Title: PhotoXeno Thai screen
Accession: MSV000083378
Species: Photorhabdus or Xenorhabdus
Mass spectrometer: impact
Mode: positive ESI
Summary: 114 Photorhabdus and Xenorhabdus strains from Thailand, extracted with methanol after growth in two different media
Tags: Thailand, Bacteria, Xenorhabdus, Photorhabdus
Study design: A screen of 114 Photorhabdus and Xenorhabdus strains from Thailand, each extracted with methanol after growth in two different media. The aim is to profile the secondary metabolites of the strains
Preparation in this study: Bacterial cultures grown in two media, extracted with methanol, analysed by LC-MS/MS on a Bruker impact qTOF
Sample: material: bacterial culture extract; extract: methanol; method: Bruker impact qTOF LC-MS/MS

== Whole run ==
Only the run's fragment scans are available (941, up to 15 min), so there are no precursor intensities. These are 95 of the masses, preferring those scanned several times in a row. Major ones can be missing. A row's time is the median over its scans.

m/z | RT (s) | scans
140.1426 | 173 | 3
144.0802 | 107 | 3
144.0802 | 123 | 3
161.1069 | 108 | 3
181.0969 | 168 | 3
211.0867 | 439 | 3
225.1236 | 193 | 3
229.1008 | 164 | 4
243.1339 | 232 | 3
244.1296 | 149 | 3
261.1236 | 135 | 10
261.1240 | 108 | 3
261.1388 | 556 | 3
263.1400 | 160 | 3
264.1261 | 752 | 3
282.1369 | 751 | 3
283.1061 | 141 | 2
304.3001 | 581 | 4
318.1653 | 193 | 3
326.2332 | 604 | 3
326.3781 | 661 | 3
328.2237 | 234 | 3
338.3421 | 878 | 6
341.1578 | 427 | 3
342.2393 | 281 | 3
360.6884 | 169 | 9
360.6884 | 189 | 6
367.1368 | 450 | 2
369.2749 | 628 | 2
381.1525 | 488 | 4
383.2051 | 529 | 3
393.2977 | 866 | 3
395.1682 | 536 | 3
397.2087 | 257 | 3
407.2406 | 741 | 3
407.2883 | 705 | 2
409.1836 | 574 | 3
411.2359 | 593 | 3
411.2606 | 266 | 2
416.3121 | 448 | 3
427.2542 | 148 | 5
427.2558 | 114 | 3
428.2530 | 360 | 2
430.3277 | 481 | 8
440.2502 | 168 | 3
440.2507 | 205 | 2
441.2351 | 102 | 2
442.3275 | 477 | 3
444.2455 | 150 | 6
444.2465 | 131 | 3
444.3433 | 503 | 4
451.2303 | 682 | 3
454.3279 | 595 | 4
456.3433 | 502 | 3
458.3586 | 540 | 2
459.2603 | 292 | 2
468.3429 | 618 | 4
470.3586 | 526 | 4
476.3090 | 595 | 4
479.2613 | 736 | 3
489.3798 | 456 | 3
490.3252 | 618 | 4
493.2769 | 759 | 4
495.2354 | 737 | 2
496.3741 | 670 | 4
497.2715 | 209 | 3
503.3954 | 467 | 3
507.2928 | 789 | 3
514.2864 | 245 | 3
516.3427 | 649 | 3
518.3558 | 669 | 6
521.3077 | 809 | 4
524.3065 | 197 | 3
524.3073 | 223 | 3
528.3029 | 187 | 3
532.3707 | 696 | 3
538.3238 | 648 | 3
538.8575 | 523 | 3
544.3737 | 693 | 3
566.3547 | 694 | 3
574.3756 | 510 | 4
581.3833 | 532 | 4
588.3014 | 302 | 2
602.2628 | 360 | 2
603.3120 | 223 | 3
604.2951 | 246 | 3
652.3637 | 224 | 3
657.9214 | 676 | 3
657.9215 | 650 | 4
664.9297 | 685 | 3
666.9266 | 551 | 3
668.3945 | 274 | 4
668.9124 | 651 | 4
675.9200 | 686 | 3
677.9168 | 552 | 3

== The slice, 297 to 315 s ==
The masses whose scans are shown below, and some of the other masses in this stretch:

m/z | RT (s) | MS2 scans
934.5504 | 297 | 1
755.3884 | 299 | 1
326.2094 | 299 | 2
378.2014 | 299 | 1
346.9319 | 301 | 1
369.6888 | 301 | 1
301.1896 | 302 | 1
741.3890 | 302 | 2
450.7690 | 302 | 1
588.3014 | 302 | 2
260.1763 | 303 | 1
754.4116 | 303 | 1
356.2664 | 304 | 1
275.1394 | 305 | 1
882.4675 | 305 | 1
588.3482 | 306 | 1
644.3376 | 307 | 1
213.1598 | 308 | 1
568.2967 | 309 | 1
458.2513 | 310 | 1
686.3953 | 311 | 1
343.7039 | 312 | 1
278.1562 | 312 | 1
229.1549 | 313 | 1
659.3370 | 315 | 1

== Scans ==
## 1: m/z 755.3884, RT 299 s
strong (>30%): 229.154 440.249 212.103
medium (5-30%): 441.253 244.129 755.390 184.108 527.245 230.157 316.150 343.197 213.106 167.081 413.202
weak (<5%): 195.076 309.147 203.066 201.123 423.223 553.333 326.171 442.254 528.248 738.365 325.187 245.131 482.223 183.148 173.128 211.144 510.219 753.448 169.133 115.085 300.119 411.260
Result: Likely formula C33H54N8O12 ([M+H]+, ion C33H55N8O12+). Estimated probability 0.99.
Peak assignments: 167.081 C8H11N2O2+ | 184.108 C8H14N3O2+ | 195.076 C9H11N2O3+ | 201.123 C9H17N2O3+ | 755.390 C33H55N8O12+ precursor

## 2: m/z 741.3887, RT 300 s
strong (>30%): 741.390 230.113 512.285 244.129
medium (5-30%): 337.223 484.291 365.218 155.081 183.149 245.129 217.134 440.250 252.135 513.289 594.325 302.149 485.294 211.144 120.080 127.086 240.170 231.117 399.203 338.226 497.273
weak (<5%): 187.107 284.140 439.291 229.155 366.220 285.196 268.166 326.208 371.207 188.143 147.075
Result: [M+H]+ of C36H52N8O9; a weak lead is CCC(C)C(NC(=O)C1CCCN1C(=O)CNC(=O)C1CCCN1C(=O)C(N)Cc1ccccc1)C(=O)N1CCCC1C(=O)NC(CC(N)=O)C(=O)O or something close to it. Estimated probability 0.51.
Structure candidates for C36H52N8O9 [M+H]+, most likely first: CCC(C)C(NC(=O)C1CCCN1C(=O)CNC(=O)C1CCCN1C(=O)C(N)Cc1ccccc1)C(=O)N1CCCC1C(=O)NC(CC(N)=O)C(=O)O 15% | other 85%
Peak assignments: 127.086 C6H11N2O+ | 147.075 C5H11N2O3+ | 155.081 C7H11N2O2+ | 183.149 C10H19N2O+ | 187.107 C8H15N2O3+ | 188.143 C13H18N+ | 211.144 C11H19N2O2+ | 217.134 C13H17N2O+ | 741.390 C36H53N8O9+ precursor

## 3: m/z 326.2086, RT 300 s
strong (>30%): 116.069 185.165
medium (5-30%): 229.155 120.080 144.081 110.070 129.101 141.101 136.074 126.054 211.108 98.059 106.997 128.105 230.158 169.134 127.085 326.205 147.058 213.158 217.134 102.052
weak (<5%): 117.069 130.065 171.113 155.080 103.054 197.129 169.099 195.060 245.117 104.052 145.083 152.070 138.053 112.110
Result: Best ion formula, uncertain: C21H28NO2+. Estimated probability 0.51.
Peak assignments: 98.059 C5H8NO+ | 102.052 C4H8NO2+ | 103.054 C8H7+ | 116.069 C5H10NO2+ | 117.069 C9H9+ | 126.054 C6H8NO2+ | 128.105 C7H14NO+ | 130.065 C9H8N+ | 136.074 C8H10NO+ | 144.081 C10H10N+ | 169.099 C13H13+ | 197.129 C15H17+ | 211.108 C15H15O+ | 229.155 C16H21O+ | 326.205 C21H28NO2+ precursor

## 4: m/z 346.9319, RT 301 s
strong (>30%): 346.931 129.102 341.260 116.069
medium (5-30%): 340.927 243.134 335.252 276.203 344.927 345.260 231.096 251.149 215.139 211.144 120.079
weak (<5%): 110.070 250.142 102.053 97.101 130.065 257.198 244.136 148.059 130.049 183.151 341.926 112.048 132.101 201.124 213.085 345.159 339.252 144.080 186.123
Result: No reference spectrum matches. No confident formula. Fragments with one fitting formula: 116.069 C5H10NO2+, 102.053 C4H8NO2+, 97.101 C7H13+.

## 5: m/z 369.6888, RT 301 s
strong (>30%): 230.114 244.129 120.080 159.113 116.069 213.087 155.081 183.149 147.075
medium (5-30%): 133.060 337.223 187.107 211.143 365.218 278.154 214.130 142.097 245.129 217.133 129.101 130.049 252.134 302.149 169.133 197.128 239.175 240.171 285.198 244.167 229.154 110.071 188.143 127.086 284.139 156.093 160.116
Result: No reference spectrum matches. No confident formula. Fragments with one fitting formula: 116.069 C5H10NO2+.

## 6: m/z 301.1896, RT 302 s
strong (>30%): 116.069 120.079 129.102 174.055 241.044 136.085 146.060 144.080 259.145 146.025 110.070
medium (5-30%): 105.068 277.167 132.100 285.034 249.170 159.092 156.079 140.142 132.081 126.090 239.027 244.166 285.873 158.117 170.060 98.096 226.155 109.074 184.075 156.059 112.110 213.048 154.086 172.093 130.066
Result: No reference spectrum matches. Ranked ion formulas (unconfirmed): C18H25N2O2+ 0.52. If right, neutral C18H24N2O2, [M+H]+. Under C18H25N2O2+: peaks explained: 244.166 C16H22NO+, 226.155 C16H20N+, 184.075 C12H10NO+, 174.055 C10H8NO2+, 170.060 C11H8NO+, 159.092 C10H11N2+, 158.117 C8H16NO2+, 156.079 C11H10N+, 154.086 C8H12NO2+, 146.060 C9H8NO+, 144.080 C10H10N+, 140.142 C9H18N+, 132.100 C6H14NO2+, 132.081 C9H10N+, 130.066 C9H8N+, 126.090 C7H12NO+, 116.069 C5H10NO2+, 112.110 C7H14N+, 109.074 C6H9N2+, 105.068 C8H9+, 98.096 C6H12N+. Mass differences fit C2H5NO2 to 226.155.

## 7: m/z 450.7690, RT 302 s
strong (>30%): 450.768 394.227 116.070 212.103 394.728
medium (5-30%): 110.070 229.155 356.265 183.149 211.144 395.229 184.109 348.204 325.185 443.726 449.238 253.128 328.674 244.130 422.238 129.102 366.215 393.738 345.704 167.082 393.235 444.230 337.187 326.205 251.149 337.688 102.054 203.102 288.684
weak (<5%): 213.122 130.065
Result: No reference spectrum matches. No confident formula. Fragments with one fitting formula: 116.070 C5H10NO2+, 102.054 C4H8NO2+.

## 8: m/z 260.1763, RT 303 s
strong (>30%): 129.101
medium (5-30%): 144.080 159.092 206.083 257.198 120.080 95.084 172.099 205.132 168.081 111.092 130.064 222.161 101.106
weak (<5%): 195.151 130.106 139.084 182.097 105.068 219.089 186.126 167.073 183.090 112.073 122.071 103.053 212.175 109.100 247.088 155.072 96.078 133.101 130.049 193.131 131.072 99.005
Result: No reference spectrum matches. No confident formula. Fragments with one fitting formula: 111.092 C6H11N2+, 101.106 C5H13N2+.

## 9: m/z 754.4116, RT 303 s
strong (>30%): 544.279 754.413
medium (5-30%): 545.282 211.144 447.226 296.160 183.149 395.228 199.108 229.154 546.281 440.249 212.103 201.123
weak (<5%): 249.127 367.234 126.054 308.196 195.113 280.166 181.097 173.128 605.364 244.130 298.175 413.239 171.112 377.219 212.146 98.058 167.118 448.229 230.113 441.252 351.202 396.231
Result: Likely formula C35H59N7O9S ([M+H]+, ion C35H60N7O9S+). Estimated probability 0.76.
Structure candidates for C35H59N7O9S [M+H]+, most likely first: CCC(C)C(NC(=O)C1CCCN1)C(=O)N1CCCC1C(=O)N1CCCC1C(=O)NC(C(=O)NC(C(=O)NC(CCSC)C(=O)O)C(C)C)C(C)O (in silico) 11% | other 89%
Peak assignments: 126.054 C6H8NO2+ | 183.149 C10H19N2O+ | 199.108 C9H15N2O3+ | 201.123 C9H17N2O3+ | 211.144 C11H19N2O2+ | 754.413 C35H60N7O9S+ precursor

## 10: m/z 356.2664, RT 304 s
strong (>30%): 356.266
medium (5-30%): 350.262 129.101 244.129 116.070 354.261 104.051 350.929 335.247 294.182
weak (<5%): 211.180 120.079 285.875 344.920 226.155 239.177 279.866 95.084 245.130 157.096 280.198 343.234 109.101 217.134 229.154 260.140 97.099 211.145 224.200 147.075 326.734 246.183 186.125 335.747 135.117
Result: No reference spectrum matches. No confident formula. Fragments with one fitting formula: 135.117 C10H15+, 116.070 C5H10NO2+, 97.099 C7H13+.

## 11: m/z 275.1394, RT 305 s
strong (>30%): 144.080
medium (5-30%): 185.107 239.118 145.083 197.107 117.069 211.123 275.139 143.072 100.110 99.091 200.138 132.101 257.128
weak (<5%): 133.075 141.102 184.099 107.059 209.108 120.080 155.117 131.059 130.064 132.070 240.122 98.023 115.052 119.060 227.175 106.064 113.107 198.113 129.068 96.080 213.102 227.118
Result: Best ion formula, uncertain: C15H19N2O3+. Estimated probability 0.59.
Peak assignments: 99.091 C5H11N2+ | 100.110 C6H14N+ | 107.059 C6H7N2+ | 117.069 C9H9+ | 132.101 C6H14NO2+ | 133.075 C8H9N2+ | 141.102 C7H13N2O+ | 144.080 C10H10N+ | 185.107 C12H13N2+ | 197.107 C13H13N2+ | 209.108 C14H13N2+ | 211.123 C14H15N2+ | 239.118 C15H15N2O+ | 257.128 C15H17N2O2+ | 275.139 C15H19N2O3+ precursor

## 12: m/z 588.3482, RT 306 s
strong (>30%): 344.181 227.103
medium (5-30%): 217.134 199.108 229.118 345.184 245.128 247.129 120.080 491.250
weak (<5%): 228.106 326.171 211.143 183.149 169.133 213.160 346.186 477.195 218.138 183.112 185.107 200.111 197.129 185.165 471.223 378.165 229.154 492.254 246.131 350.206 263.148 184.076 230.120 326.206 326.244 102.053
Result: Best ion formula, uncertain: C29H46N7O6+. This scan alone may not settle the call. Estimated probability 0.69.
Peak assignments: 199.108 C9H15N2O3+ | 211.143 C11H19N2O2+ | 217.134 C13H17N2O+

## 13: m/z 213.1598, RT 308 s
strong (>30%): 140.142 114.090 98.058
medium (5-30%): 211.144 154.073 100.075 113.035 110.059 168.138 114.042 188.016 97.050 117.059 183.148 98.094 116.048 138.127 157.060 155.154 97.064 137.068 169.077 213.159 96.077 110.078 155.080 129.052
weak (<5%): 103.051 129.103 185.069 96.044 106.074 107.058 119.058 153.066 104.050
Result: Best ion formula, uncertain: C11H21N2O2+. Estimated probability 0.51.
Peak assignments: 96.044 C5H6NO+ | 97.064 C6H9O+ | 98.058 C5H8NO+ | 98.094 C6H12N+ | 100.075 C5H10NO+ | 104.050 C7H6N+ | 107.058 C6H7N2+ | 110.059 C6H8NO+ | 113.035 C4H5N2O2+ | 114.090 C6H12NO+ | 116.048 C8H6N+ | 138.127 C9H16N+ | 140.142 C9H18N+ | 155.080 C7H11N2O2+ | 155.154 C9H19N2+ | 168.138 C10H18NO+ | 183.148 C10H19N2O+ | 213.159 C11H21N2O2+ precursor

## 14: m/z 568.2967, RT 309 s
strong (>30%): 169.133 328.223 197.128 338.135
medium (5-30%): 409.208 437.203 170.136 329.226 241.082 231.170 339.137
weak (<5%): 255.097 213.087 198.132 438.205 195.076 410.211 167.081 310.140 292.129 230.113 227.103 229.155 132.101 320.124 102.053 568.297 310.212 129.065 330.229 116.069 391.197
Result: Likely formula C26H41N5O9 ([M+H]+, ion C26H42N5O9+). Estimated probability 0.80. Likely class: Polypeptides.
Peak assignments: 169.133 C9H17N2O+ | 197.128 C10H17N2O2+ | 338.135 C15H20N3O6+ | 568.297 C26H42N5O9+ precursor

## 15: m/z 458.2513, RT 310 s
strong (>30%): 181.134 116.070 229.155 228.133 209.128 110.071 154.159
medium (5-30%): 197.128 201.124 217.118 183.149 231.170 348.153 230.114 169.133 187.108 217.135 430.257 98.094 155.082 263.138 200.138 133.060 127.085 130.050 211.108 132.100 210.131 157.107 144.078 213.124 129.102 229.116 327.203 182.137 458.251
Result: Best ion formula, uncertain: C22H32N7O4+. This scan alone may not settle the call. Estimated probability 0.65.
Peak assignments: 98.094 C6H12N+ | 110.071 C5H8N3+ | 116.070 C5H10NO2+ | 127.085 C6H11N2O+ | 130.050 C5H8NO3+ | 133.060 C4H9N2O3+ | 144.078 C10H10N+ | 154.159 C10H20N+ | 155.082 C7H11N2O2+ | 157.107 C6H13N4O+ | 169.133 C9H17N2O+ | 181.134 C10H17N2O+ | 183.149 C10H19N2O+ | 187.108 C8H15N2O3+ | 197.128 C10H17N2O2+ | 200.138 C9H18N3O2+ | 209.128 C11H17N2O2+ | 228.133 C10H18N3O3+ | 430.257 C21H32N7O3+ | 458.251 C22H32N7O4+ precursor

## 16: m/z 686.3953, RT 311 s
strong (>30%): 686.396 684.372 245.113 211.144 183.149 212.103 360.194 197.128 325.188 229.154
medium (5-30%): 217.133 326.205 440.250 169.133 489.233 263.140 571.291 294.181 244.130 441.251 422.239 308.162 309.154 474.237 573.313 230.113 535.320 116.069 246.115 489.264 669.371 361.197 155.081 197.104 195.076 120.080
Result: The ion is C33H52N9O7+. Estimated probability 0.92. Likely class: Polypeptides. This scan alone may not settle the call.
Peak assignments: 116.069 C5H10NO2+ | 155.081 C7H11N2O2+ | 169.133 C9H17N2O+ | 183.149 C10H19N2O+ | 195.076 C9H11N2O3+ | 197.128 C10H17N2O2+ | 217.133 C13H17N2O+ | 229.154 C11H21N2O3+ | 489.233 C24H33N4O7+ | 571.291 C27H39N8O6+ | 669.371 C33H49N8O7+ | 686.396 C33H52N9O7+ precursor

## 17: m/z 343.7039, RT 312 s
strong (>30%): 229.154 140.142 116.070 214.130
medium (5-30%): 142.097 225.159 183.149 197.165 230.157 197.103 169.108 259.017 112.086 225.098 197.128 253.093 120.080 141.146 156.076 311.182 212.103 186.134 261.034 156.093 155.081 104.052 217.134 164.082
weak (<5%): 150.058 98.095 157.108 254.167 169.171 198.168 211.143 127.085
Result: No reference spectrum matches. No confident formula. Fragments with one fitting formula: 140.142 C9H18N+, 116.070 C5H10NO2+.

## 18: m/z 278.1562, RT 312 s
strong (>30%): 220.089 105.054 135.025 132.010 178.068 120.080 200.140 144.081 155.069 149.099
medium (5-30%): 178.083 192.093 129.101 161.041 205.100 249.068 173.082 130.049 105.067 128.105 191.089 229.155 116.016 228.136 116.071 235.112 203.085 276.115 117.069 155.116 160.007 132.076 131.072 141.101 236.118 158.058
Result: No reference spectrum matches. No confident formula. Fragments with one fitting formula: 116.071 C5H10NO2+.

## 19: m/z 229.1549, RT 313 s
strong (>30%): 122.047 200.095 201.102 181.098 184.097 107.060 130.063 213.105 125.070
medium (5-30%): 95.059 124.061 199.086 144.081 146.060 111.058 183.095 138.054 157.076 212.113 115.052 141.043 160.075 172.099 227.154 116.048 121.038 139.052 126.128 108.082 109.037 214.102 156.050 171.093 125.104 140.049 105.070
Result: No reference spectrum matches. No confident formula. Mass differences fit C2H7N to 184.097. Fragments with one fitting formula: 126.128 C8H16N+.

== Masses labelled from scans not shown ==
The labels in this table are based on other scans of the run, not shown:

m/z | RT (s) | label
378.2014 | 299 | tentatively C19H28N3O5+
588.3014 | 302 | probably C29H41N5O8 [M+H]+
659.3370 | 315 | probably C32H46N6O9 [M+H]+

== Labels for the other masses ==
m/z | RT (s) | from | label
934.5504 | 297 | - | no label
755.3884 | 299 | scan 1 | probably C33H54N8O12 [M+H]+
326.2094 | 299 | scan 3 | tentatively C21H28NO2+
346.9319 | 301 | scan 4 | no label
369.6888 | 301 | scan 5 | no label
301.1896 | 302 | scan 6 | no label
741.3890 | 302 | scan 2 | tentatively CCC(C)C(NC(=O)C1CCCN1C(=O)CNC(=O)C1CCCN1C(=O)C(N)Cc1ccccc1)C(=O)N1CCCC1C(=O)NC(CC(N)=O)C(=O)O or an isomer, C36H52N8O9 [M+H]+
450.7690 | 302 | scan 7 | no label
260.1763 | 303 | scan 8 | no label
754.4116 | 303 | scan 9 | probably C35H59N7O9S [M+H]+
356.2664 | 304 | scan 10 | no label
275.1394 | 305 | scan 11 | tentatively C15H19N2O3+
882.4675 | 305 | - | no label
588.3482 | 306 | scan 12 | tentatively C29H46N7O6+
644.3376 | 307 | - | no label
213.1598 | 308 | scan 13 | tentatively C11H21N2O2+
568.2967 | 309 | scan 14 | probably C26H41N5O9 [M+H]+
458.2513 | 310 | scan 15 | tentatively C22H32N7O4+
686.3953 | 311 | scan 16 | probably C33H52N9O7+
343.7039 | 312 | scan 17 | no label
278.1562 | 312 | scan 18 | no label
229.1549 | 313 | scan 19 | no label